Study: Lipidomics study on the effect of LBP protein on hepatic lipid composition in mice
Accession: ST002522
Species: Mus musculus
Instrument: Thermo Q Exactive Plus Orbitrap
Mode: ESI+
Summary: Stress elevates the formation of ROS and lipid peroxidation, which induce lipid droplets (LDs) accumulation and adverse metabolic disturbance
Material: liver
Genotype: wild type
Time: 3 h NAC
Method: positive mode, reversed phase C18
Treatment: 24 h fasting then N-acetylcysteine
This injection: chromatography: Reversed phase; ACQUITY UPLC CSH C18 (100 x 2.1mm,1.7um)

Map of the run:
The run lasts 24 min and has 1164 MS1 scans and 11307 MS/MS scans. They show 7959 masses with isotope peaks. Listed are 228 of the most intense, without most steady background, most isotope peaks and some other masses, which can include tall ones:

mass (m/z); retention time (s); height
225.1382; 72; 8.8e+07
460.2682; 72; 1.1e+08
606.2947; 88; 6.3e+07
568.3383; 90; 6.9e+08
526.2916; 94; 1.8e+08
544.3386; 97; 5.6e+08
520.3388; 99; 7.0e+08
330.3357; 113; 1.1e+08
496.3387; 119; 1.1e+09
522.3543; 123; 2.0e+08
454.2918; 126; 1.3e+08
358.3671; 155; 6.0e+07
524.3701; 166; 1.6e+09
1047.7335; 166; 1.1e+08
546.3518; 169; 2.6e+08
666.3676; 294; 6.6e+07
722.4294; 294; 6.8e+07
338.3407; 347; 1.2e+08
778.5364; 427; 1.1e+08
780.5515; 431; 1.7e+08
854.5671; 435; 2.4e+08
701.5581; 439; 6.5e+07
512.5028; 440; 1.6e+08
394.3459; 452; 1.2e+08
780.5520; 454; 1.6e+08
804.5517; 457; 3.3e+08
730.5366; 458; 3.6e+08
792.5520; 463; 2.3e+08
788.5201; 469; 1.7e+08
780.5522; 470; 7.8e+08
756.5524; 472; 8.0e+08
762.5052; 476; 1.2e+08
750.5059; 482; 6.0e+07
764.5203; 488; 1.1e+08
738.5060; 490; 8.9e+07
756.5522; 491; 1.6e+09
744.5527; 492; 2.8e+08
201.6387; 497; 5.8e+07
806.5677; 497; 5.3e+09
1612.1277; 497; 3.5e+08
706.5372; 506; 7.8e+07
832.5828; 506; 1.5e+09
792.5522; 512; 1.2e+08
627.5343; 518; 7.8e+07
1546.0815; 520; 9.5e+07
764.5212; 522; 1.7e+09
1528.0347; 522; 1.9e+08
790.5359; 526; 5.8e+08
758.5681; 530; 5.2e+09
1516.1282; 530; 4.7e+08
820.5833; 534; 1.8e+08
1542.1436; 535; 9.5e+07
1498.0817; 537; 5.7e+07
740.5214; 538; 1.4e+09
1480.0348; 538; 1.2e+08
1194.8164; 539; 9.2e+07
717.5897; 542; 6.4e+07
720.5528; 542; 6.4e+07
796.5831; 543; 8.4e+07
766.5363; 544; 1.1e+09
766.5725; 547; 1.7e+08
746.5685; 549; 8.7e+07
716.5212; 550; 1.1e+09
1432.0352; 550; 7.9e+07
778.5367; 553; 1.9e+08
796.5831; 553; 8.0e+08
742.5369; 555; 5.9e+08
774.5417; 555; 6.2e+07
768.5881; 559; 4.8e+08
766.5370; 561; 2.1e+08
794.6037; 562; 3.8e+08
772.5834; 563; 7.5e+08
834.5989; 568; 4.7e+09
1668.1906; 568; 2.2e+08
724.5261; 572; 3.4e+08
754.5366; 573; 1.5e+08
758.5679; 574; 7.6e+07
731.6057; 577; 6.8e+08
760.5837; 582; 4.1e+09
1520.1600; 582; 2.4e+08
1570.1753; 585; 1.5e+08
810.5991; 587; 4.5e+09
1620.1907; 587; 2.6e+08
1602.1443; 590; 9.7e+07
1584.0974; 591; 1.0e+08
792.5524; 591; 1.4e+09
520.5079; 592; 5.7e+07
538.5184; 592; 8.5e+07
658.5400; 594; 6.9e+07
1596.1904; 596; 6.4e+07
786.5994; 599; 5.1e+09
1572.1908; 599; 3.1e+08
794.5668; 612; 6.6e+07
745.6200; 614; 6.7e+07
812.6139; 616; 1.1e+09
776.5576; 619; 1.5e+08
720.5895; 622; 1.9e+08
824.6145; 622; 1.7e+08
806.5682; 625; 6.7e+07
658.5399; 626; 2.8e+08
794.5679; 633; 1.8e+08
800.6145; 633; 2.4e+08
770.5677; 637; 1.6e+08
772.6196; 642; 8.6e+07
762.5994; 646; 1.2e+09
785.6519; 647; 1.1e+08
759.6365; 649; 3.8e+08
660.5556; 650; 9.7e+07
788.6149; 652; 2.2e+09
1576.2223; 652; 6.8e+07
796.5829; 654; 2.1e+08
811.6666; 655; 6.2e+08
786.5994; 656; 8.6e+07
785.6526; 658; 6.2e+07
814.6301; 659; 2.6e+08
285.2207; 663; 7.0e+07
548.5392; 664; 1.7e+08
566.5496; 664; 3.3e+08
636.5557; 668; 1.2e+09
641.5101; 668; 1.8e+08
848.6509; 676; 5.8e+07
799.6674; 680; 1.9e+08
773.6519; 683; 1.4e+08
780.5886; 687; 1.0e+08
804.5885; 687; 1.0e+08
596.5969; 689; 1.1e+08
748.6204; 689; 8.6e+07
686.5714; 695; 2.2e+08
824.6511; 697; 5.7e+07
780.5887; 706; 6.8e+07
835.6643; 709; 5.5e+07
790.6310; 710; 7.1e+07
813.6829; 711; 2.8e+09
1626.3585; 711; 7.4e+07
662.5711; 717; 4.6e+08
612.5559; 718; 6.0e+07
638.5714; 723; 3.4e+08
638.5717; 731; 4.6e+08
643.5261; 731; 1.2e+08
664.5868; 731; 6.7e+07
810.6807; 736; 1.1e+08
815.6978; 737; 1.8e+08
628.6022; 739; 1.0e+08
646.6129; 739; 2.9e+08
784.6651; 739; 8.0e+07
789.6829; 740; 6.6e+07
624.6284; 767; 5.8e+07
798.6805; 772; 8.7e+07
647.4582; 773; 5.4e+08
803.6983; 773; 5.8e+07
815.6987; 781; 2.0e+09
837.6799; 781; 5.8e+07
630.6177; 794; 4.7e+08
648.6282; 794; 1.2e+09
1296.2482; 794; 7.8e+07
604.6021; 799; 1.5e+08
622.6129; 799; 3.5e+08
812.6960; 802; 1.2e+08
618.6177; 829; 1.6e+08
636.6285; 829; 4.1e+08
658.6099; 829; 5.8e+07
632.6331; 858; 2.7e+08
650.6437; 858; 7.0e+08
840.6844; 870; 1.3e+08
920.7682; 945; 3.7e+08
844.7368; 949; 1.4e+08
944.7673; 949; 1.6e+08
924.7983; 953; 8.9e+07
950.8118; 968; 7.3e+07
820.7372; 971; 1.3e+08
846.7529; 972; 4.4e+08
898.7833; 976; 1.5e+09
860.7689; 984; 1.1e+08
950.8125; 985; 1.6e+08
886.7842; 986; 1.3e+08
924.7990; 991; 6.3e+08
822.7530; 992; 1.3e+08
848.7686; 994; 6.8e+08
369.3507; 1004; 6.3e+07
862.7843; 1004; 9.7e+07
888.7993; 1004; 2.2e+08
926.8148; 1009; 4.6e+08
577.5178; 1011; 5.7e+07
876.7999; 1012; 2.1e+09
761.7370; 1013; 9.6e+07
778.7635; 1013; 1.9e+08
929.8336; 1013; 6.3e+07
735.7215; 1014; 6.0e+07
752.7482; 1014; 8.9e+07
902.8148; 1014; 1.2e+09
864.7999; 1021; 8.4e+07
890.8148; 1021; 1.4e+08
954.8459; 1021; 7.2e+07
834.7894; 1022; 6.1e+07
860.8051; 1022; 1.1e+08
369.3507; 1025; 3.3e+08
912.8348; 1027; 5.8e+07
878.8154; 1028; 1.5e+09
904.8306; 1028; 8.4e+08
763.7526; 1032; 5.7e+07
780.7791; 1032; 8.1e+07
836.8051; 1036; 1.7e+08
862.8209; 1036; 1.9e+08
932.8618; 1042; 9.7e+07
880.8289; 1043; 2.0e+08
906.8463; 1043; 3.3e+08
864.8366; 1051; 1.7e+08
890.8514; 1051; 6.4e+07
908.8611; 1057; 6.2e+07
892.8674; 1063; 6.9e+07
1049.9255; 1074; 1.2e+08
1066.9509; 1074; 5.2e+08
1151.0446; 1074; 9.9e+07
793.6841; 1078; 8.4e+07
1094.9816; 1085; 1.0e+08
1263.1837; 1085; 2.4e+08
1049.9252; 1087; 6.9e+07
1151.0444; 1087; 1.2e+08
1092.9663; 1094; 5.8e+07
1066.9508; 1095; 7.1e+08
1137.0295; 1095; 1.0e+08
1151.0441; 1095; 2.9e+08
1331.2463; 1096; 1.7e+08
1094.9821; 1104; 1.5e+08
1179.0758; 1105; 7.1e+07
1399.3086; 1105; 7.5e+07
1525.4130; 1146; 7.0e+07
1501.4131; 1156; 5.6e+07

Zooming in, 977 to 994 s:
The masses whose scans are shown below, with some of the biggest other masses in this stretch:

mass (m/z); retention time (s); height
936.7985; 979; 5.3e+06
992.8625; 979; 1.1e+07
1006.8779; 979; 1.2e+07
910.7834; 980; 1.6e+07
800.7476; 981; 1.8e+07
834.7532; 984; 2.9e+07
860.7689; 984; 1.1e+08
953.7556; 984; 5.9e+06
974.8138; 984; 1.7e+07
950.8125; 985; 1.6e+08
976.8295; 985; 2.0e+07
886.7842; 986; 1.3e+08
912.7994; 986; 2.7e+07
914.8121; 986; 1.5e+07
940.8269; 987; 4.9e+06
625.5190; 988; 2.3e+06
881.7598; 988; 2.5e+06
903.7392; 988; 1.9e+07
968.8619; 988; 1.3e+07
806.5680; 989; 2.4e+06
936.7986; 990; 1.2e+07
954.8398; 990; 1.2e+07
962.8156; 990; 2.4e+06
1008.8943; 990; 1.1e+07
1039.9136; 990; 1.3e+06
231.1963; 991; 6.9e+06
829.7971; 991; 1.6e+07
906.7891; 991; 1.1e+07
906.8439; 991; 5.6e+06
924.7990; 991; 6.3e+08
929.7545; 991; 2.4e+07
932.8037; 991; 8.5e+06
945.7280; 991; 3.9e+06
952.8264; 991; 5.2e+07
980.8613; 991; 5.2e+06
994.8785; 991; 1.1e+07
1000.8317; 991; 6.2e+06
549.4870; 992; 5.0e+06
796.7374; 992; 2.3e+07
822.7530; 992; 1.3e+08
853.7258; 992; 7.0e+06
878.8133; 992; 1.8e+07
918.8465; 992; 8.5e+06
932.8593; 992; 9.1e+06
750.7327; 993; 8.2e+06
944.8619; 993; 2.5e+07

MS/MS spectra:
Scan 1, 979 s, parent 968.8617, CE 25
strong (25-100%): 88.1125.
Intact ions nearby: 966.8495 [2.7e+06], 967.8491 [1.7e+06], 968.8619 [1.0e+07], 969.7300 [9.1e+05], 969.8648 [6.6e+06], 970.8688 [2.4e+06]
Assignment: Best ion formula, uncertain: C62H114NO6+.

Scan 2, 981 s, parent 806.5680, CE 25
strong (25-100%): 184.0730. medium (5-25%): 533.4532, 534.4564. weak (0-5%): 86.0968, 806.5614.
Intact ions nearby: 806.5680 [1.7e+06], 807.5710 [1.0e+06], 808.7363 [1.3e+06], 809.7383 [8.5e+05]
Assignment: Lipid: PC 38:6 (C46H80NO8P, [M+H]+).
Annotated peaks:
m/z 86.0968 C5H12N+
m/z 184.0730 C5H15NO4P+
m/z 806.5614 C46H81NO8P+ precursor

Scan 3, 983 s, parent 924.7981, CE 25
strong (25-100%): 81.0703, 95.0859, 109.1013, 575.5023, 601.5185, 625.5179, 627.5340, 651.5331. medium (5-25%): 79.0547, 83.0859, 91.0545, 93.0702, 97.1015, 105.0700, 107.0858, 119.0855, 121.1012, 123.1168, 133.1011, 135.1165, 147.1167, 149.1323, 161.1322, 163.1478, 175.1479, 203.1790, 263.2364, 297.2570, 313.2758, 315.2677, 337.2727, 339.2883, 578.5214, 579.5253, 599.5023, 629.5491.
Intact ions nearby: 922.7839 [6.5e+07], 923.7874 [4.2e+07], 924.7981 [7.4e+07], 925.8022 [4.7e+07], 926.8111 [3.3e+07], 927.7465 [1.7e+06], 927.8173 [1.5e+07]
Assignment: triacylglycerol; TG 56:6; C59H102O6; [M+NH4]+.
Annotated peaks:
m/z 79.0547 C6H7+
m/z 81.0703 C6H9+
m/z 83.0859 C6H11+
m/z 91.0545 C7H7+
m/z 93.0702 C7H9+
m/z 95.0859 C7H11+
m/z 97.1015 C7H13+
m/z 105.0700 C8H9+
m/z 107.0858 C8H11+
m/z 109.1013 C8H13+
m/z 119.0855 C9H11+
m/z 121.1012 C9H13+
m/z 123.1168 C9H15+
m/z 133.1011 C10H13+
m/z 135.1165 C10H15+
m/z 147.1167 C11H15+
m/z 149.1323 C11H17+
m/z 161.1322 C12H17+
m/z 163.1478 C12H19+
m/z 175.1479 C13H19+
m/z 203.1790 C15H23+
m/z 263.2364 C18H31O+
m/z 297.2570 C22H33+
m/z 313.2758 C19H37O3+
m/z 315.2677 C22H35O+
m/z 575.5023 C37H67O4+
m/z 599.5023 C39H67O4+
m/z 601.5185 C39H69O4+
m/z 625.5179 C41H69O4+
m/z 627.5340 C41H71O4+
m/z 629.5491 C41H73O4+
m/z 651.5331 C43H71O4+

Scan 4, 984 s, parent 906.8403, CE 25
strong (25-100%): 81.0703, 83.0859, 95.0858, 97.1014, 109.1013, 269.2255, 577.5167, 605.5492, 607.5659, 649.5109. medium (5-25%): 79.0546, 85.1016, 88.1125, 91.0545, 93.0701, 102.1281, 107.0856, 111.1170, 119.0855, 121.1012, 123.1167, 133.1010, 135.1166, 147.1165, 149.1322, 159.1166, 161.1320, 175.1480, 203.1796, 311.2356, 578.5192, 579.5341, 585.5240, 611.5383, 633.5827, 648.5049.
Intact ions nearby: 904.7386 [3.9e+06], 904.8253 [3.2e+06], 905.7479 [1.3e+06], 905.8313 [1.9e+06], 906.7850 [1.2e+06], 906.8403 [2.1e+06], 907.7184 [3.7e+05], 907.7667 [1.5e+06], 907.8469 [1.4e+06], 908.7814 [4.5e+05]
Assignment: Best ion formula, uncertain: C57H110NO6+. What was isolated is the M+2 isotope of that ion.

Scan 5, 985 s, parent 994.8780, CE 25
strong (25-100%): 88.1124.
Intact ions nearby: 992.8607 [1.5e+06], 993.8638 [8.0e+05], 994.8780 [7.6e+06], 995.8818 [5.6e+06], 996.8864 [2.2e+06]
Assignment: Best ion formula, uncertain: C64H116NO6+. This scan alone may not settle the call.

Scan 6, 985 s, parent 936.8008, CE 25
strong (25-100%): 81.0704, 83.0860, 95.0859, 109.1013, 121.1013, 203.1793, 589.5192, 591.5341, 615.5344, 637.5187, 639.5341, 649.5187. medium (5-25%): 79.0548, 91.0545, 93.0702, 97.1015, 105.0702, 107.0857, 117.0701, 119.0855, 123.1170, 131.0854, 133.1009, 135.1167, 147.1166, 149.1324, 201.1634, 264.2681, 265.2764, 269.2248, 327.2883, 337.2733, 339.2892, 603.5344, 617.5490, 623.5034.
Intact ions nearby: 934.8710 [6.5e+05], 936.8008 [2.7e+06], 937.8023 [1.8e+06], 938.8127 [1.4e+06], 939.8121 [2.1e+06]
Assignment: Composition C60H106NO6+; not identified further. Likely class: Glycerolipids.
Annotated peaks:
m/z 79.0548 C6H7+
m/z 81.0704 C6H9+
m/z 83.0860 C6H11+
m/z 91.0545 C7H7+
m/z 93.0702 C7H9+
m/z 95.0859 C7H11+
m/z 97.1015 C7H13+
m/z 105.0702 C8H9+
m/z 107.0857 C8H11+
m/z 109.1013 C8H13+
m/z 117.0701 C9H9+
m/z 119.0855 C9H11+
m/z 121.1013 C9H13+
m/z 123.1170 C9H15+
m/z 131.0854 C10H11+
m/z 133.1009 C10H13+
m/z 135.1167 C10H15+
m/z 147.1166 C11H15+
m/z 149.1324 C11H17+
m/z 201.1634 C15H21+
m/z 203.1793 C15H23+
m/z 264.2681 C18H34N+
m/z 337.2733 C21H37O3+
m/z 339.2892 C21H39O3+
m/z 589.5192 C38H69O4+
m/z 591.5341 C38H71O4+
m/z 603.5344 C39H71O4+
m/z 615.5344 C40H71O4+
m/z 617.5490 C40H73O4+
m/z 623.5034 C41H67O4+
m/z 637.5187 C42H69O4+
m/z 639.5341 C42H71O4+
m/z 649.5187 C43H69O4+

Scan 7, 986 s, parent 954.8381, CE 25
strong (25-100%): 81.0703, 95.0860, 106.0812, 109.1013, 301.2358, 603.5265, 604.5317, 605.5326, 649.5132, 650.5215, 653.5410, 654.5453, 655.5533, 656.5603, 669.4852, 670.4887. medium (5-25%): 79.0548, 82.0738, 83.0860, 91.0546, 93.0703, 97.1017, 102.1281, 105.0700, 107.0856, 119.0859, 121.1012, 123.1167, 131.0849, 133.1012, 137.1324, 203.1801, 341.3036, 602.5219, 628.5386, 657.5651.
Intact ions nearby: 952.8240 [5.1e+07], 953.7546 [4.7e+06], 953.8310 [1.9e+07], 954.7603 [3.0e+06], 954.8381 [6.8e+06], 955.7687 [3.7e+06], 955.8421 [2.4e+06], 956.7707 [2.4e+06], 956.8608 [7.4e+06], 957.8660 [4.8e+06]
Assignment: Low-mass fragments fit 137.1324 C10H17+, 133.1012 C10H13+, 123.1167 C9H15+, 121.1012 C9H13+, 119.0859 C9H11+, 109.1013 C8H13+, 105.0700 C8H9+, 102.1281 C6H16N+, 97.1017 C7H13+, 95.0860 C7H11+, 93.0703 C7H9+, 91.0546 C7H7+, 83.0860 C6H11+, 81.0703 C6H9+, 79.0548 C6H7+. No formula scored well. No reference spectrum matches.

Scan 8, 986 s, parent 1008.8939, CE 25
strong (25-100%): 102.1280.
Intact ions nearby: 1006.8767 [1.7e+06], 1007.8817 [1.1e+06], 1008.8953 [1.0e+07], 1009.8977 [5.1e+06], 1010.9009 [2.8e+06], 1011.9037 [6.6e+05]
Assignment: Composition C65H118NO6+; not identified further.

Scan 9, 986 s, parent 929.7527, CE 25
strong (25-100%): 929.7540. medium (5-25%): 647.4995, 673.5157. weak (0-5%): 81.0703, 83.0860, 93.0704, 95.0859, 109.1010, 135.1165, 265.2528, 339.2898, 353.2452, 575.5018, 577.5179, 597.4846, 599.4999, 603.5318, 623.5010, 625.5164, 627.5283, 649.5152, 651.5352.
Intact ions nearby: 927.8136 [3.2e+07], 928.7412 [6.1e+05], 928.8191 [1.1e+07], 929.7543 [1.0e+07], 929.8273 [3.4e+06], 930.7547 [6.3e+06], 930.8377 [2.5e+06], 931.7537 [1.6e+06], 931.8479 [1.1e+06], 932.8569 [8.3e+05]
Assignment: Comes out with scan 3, and the two masses fit one molecule, C59H102O6, as [M+NH4]+ there and [M+Na]+ here. The ion is then C59H102NaO6+.
Annotated peaks:
m/z 81.0703 C6H9+
m/z 83.0860 C6H11+
m/z 93.0704 C7H9+
m/z 95.0859 C7H11+
m/z 109.1010 C8H13+
m/z 135.1165 C10H15+
m/z 265.2528 C18H33O+
m/z 339.2898 C21H39O3+
m/z 353.2452 C22H34NaO2+
m/z 597.4846 C37H66NaO4+
m/z 599.4999 C37H68NaO4+
m/z 603.5318 C37H72NaO4+
m/z 623.5010 C39H68NaO4+
m/z 625.5164 C39H70NaO4+
m/z 647.4995 C41H68NaO4+
m/z 649.5152 C41H70NaO4+
m/z 673.5157 C43H70NaO4+
m/z 929.7540 C59H102NaO6+ precursor

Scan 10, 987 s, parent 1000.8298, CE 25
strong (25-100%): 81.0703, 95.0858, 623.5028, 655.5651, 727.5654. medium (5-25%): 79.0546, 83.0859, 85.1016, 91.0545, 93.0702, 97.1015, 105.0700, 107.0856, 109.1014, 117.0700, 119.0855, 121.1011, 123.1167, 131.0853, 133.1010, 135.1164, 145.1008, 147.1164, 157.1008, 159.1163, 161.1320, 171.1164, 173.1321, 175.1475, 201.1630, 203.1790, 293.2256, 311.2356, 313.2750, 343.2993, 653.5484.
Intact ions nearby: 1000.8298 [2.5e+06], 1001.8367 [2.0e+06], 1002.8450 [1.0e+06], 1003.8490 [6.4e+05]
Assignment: Best ion formula, uncertain: C65H110NO6+.
Annotated peaks:
m/z 79.0546 C6H7+
m/z 81.0703 C6H9+
m/z 83.0859 C6H11+
m/z 85.1016 C6H13+
m/z 91.0545 C7H7+
m/z 93.0702 C7H9+
m/z 95.0858 C7H11+
m/z 97.1015 C7H13+
m/z 105.0700 C8H9+
m/z 107.0856 C8H11+
m/z 109.1014 C8H13+
m/z 117.0700 C9H9+
m/z 119.0855 C9H11+
m/z 121.1011 C9H13+
m/z 123.1167 C9H15+
m/z 131.0853 C10H11+
m/z 133.1010 C10H13+
m/z 135.1164 C10H15+
m/z 145.1008 C11H13+
m/z 147.1164 C11H15+
m/z 157.1008 C12H13+
m/z 159.1163 C12H15+
m/z 161.1320 C12H17+
m/z 171.1164 C13H15+
m/z 173.1321 C13H17+
m/z 175.1475 C13H19+
m/z 203.1790 C15H23+
m/z 293.2256 C22H29+
m/z 313.2750 C19H37O3+
m/z 343.2993 C24H39O+
m/z 623.5028 C41H67O4+
m/z 655.5651 C43H75O4+
m/z 727.5654 C49H75O4+

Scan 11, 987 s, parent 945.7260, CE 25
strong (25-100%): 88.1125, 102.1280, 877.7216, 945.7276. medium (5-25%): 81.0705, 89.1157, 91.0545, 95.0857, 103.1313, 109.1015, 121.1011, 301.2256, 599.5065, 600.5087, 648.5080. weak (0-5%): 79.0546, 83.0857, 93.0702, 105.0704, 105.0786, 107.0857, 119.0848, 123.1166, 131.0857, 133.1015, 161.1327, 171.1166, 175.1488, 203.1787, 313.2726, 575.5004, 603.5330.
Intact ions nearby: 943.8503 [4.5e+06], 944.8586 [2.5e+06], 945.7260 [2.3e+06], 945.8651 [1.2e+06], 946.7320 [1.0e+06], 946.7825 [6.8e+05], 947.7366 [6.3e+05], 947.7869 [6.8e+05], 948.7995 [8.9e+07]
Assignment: Appears at about the same time as scan 3, and together they fit one molecule, C59H102O6, as [M+NH4]+ there and [M+K]+ here. Without that clue: Low-mass fragments fit 133.1015 C10H13+, 121.1011 C9H13+, 109.1015 C8H13+, 102.1280 C6H16N+, 95.0857 C7H11+, 93.0702 C7H9+, 91.0545 C7H7+, 88.1125 C5H14N+, 81.0705 C6H9+. No formula scored well. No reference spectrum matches.

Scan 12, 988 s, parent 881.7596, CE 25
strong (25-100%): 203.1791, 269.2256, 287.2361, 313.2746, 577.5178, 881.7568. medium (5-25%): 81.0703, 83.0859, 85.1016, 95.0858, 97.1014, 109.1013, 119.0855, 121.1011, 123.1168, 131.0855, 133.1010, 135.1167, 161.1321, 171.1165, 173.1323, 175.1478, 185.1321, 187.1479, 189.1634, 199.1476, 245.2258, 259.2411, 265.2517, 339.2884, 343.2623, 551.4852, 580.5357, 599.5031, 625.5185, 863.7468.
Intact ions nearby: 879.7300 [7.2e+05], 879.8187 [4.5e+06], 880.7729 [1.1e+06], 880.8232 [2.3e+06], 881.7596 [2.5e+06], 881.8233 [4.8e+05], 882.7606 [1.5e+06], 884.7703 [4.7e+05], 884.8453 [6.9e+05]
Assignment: Best ion formula, uncertain: C57H101O6+.
Annotated peaks:
m/z 81.0703 C6H9+
m/z 83.0859 C6H11+
m/z 85.1016 C6H13+
m/z 95.0858 C7H11+
m/z 97.1014 C7H13+
m/z 109.1013 C8H13+
m/z 119.0855 C9H11+
m/z 121.1011 C9H13+
m/z 123.1168 C9H15+
m/z 131.0855 C10H11+
m/z 133.1010 C10H13+
m/z 135.1167 C10H15+
m/z 161.1321 C12H17+
m/z 171.1165 C13H15+
m/z 173.1323 C13H17+
m/z 175.1478 C13H19+
m/z 185.1321 C14H17+
m/z 187.1479 C14H19+
m/z 189.1634 C14H21+
m/z 199.1476 C15H19+
m/z 203.1791 C15H23+
m/z 245.2258 C18H29+
m/z 269.2256 C20H29+
m/z 287.2361 C20H31O+
m/z 313.2746 C19H37O3+
m/z 343.2623 C23H35O2+
m/z 551.4852 C38H63O2+
m/z 577.5178 C37H69O4+
m/z 599.5031 C39H67O4+
m/z 625.5185 C41H69O4+
m/z 863.7468 C57H99O5+ (H2O lost)
m/z 881.7568 C57H101O6+ precursor

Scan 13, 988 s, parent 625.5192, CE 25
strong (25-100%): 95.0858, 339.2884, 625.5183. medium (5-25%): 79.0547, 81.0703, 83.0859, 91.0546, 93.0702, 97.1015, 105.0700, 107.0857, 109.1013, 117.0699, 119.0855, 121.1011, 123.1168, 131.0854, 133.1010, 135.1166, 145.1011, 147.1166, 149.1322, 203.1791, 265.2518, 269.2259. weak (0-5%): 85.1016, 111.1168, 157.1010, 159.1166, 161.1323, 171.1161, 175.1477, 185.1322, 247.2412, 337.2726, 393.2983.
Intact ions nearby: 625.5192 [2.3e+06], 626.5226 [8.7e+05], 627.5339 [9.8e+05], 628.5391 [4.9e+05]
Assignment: Likely formula C41H70O5 ([M+H-H2O]+, ion C41H69O4+).
Annotated peaks:
m/z 79.0547 C6H7+
m/z 81.0703 C6H9+
m/z 83.0859 C6H11+
m/z 85.1016 C6H13+
m/z 91.0546 C7H7+
m/z 93.0702 C7H9+
m/z 95.0858 C7H11+
m/z 97.1015 C7H13+
m/z 105.0700 C8H9+
m/z 107.0857 C8H11+
m/z 109.1013 C8H13+
m/z 111.1168 C8H15+
m/z 117.0699 C9H9+
m/z 119.0855 C9H11+
m/z 121.1011 C9H13+
m/z 123.1168 C9H15+
m/z 131.0854 C10H11+
m/z 133.1010 C10H13+
m/z 135.1166 C10H15+
m/z 145.1011 C11H13+
m/z 147.1166 C11H15+
m/z 149.1322 C11H17+
m/z 157.1010 C12H13+
m/z 159.1166 C12H15+
m/z 161.1323 C12H17+
m/z 175.1477 C13H19+
m/z 185.1322 C14H17+
m/z 203.1791 C15H23+
m/z 269.2259 C20H29+
m/z 339.2884 C21H39O3+
m/z 625.5183 C41H69O4+ precursor

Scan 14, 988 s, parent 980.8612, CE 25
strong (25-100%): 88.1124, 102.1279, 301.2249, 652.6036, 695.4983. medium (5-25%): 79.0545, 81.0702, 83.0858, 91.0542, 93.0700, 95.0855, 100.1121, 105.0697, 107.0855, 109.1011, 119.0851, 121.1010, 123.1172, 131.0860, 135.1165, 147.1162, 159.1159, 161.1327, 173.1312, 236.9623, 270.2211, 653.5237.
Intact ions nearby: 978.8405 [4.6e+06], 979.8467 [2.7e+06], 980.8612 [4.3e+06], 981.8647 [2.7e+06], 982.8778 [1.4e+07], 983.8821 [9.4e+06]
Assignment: Best ion formula, uncertain: C63H114NO6+.
Annotated peaks:
m/z 79.0545 C6H7+
m/z 81.0702 C6H9+
m/z 83.0858 C6H11+
m/z 91.0542 C7H7+
m/z 93.0700 C7H9+
m/z 95.0855 C7H11+
m/z 105.0697 C8H9+
m/z 107.0855 C8H11+
m/z 109.1011 C8H13+
m/z 119.0851 C9H11+
m/z 121.1010 C9H13+
m/z 123.1172 C9H15+
m/z 131.0860 C10H11+
m/z 135.1165 C10H15+
m/z 147.1162 C11H15+
m/z 161.1327 C12H17+
m/z 270.2211 C19H28N+
m/z 652.6036 C44H78NO2+

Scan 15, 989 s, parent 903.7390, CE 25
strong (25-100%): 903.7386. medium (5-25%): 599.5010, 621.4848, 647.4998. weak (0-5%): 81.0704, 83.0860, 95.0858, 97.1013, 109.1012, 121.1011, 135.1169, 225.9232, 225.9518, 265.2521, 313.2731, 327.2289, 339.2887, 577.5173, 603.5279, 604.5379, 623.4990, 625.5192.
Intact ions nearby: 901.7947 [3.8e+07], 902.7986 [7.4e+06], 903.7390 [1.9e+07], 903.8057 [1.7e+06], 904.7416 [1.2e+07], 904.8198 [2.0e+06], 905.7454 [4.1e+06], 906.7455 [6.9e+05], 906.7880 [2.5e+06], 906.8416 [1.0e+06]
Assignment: Likely formula C57H100O6 ([M+Na]+, ion C57H100NaO6+). Likely class: Glycerolipids.
Annotated peaks:
m/z 81.0704 C6H9+
m/z 83.0860 C6H11+
m/z 95.0858 C7H11+
m/z 97.1013 C7H13+
m/z 109.1012 C8H13+
m/z 121.1011 C9H13+
m/z 135.1169 C10H15+
m/z 265.2521 C18H33O+
m/z 313.2731 C19H37O3+
m/z 327.2289 C20H32NaO2+
m/z 577.5173 C35H70NaO4+
m/z 599.5010 C37H68NaO4+
m/z 621.4848 C39H66NaO4+
m/z 647.4998 C41H68NaO4+
m/z 903.7386 C57H100NaO6+ precursor

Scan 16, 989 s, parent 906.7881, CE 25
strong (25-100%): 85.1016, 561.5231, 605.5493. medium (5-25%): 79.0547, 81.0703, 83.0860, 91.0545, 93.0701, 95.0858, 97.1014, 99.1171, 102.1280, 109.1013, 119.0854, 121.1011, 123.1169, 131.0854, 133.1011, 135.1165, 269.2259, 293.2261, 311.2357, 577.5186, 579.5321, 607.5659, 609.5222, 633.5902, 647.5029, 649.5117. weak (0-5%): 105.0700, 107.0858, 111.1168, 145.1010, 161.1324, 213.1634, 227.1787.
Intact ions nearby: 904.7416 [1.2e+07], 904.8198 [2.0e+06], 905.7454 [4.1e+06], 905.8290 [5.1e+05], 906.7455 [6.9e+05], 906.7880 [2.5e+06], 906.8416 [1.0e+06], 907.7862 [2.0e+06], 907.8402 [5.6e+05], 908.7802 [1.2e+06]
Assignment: Best ion formula, uncertain: C59H104NO5+. This ion alone may not settle the call.
Annotated peaks:
m/z 79.0547 C6H7+
m/z 81.0703 C6H9+
m/z 83.0860 C6H11+
m/z 85.1016 C6H13+
m/z 91.0545 C7H7+
m/z 93.0701 C7H9+
m/z 95.0858 C7H11+
m/z 97.1014 C7H13+
m/z 99.1171 C7H15+
m/z 102.1280 C6H16N+
m/z 105.0700 C8H9+
m/z 107.0858 C8H11+
m/z 109.1013 C8H13+
m/z 111.1168 C8H15+
m/z 119.0854 C9H11+
m/z 121.1011 C9H13+
m/z 123.1169 C9H15+
m/z 131.0854 C10H11+
m/z 133.1011 C10H13+
m/z 135.1165 C10H15+
m/z 145.1010 C11H13+
m/z 161.1324 C12H17+
m/z 213.1634 C16H21+
m/z 269.2259 C20H29+
m/z 293.2261 C22H29+
m/z 561.5231 C37H69O3+
m/z 577.5186 C37H69O4+
m/z 605.5493 C39H73O4+
m/z 607.5659 C39H75O4+

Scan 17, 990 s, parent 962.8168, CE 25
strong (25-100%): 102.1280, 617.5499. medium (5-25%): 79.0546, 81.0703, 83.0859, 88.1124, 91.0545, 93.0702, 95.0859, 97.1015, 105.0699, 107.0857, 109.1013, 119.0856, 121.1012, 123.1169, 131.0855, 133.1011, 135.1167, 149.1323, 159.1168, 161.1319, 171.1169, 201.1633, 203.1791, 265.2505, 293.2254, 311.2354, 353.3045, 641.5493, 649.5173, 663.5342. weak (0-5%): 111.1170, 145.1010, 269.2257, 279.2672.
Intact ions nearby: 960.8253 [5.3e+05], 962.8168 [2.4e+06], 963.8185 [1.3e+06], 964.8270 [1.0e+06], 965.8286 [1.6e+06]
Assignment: Composition C62H108NO6+; not identified further.
Annotated peaks:
m/z 79.0546 C6H7+
m/z 81.0703 C6H9+
m/z 83.0859 C6H11+
m/z 91.0545 C7H7+
m/z 93.0702 C7H9+
m/z 95.0859 C7H11+
m/z 97.1015 C7H13+
m/z 105.0699 C8H9+
m/z 107.0857 C8H11+
m/z 109.1013 C8H13+
m/z 111.1170 C8H15+
m/z 119.0856 C9H11+
m/z 121.1012 C9H13+
m/z 123.1169 C9H15+
m/z 131.0855 C10H11+
m/z 133.1011 C10H13+
m/z 135.1167 C10H15+
m/z 145.1010 C11H13+
m/z 149.1323 C11H17+
m/z 159.1168 C12H15+
m/z 161.1319 C12H17+
m/z 171.1169 C13H15+
m/z 201.1633 C15H21+
m/z 203.1791 C15H23+
m/z 269.2257 C20H29+
m/z 353.3045 C22H41O3+
m/z 617.5499 C40H73O4+
m/z 641.5493 C42H73O4+
m/z 649.5173 C43H69O4+
m/z 663.5342 C44H71O4+

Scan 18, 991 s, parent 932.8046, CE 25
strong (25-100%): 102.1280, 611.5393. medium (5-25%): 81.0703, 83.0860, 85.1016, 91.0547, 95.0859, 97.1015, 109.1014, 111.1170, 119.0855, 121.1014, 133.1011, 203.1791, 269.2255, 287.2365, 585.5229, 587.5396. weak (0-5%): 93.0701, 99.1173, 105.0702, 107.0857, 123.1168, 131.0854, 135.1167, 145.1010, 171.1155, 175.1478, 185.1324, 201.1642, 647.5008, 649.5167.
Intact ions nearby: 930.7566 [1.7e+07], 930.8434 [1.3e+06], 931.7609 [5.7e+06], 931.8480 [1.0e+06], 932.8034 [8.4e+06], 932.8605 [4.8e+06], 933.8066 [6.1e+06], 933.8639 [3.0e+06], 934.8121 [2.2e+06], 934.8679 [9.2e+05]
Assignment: Composition C61H106NO5+; not identified further. This ion alone may not settle the call.
Annotated peaks:
m/z 81.0703 C6H9+
m/z 83.0860 C6H11+
m/z 85.1016 C6H13+
m/z 91.0547 C7H7+
m/z 93.0701 C7H9+
m/z 95.0859 C7H11+
m/z 97.1015 C7H13+
m/z 102.1280 C6H16N+
m/z 105.0702 C8H9+
m/z 109.1014 C8H13+
m/z 111.1170 C8H15+
m/z 119.0855 C9H11+
m/z 121.1014 C9H13+
m/z 131.0854 C10H11+
m/z 133.1011 C10H13+
m/z 203.1791 C15H23+
m/z 287.2365 C20H31O+
m/z 585.5229 C39H69O3+
m/z 587.5396 C39H71O3+
m/z 611.5393 C41H71O3+

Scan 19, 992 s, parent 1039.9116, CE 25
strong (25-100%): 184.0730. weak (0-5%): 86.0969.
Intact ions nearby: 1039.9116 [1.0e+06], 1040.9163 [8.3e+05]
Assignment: Best ion formula, uncertain: C62H124N2O7P+.
Annotated peaks:
m/z 86.0969 C5H12N+
m/z 184.0730 C5H15NO4P+

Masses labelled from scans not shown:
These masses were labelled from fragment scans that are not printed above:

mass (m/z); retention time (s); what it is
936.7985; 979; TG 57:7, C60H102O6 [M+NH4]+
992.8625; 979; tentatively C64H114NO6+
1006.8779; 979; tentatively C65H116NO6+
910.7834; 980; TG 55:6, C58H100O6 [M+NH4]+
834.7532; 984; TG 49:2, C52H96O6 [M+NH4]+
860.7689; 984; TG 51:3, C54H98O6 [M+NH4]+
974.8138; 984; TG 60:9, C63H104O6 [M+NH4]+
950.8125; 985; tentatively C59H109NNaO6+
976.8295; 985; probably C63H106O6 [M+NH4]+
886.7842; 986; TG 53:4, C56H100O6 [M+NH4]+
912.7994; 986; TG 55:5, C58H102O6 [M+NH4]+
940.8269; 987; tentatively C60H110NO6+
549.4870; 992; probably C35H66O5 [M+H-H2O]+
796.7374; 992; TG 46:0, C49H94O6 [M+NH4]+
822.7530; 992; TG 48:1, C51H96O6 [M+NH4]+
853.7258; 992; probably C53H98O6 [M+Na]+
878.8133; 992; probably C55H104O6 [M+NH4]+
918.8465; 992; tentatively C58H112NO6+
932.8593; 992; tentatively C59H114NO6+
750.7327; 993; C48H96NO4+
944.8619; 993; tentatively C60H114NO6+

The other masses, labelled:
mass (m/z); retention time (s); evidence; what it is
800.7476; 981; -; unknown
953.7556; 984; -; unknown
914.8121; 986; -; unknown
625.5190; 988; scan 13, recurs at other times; probably C41H70O5 [M+H-H2O]+ (perhaps background, or a peak's tail)
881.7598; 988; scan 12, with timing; probably [M+H]+ of the molecule that gives 903.7392 (C57H100O6)
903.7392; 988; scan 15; probably C57H100O6 [M+Na]+
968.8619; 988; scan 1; tentatively C62H114NO6+
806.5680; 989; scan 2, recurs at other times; PC 38:6, C46H80NO8P [M+H]+ (perhaps background, or a peak's tail)
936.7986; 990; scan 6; C60H106NO6+
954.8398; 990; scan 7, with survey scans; probably an isotope peak of 952.8264
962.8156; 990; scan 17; C62H108NO6+
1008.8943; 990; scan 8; C65H118NO6+
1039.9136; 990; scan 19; tentatively C62H124N2O7P+
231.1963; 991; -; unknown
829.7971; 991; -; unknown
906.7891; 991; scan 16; tentatively C59H104NO5+
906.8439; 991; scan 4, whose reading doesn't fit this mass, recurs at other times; unknown (perhaps background, or a peak's tail)
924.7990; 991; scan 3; TG 56:6, C59H102O6 [M+NH4]+
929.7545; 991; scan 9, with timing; probably [M+Na]+ of the molecule that gives 924.7990 (TG 56:6)
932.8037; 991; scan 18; probably C61H106NO5+
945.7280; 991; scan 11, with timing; probably [M+K]+ of the molecule that gives 924.7990 (TG 56:6)
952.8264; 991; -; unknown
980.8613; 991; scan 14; tentatively C63H114NO6+
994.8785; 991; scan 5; tentatively C64H116NO6+
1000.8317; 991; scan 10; tentatively C65H110NO6+

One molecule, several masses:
- At 988 s, 2 masses probably come from one molecule, C57H100O6: 903.7392 [M+Na]+ and 881.7598 [M+H]+.
- At 991 s, 3 masses probably come from one molecule, TG 56:6 (C59H102O6): 924.7990 [M+NH4]+, 929.7545 [M+Na]+ and 945.7280 [M+K]+.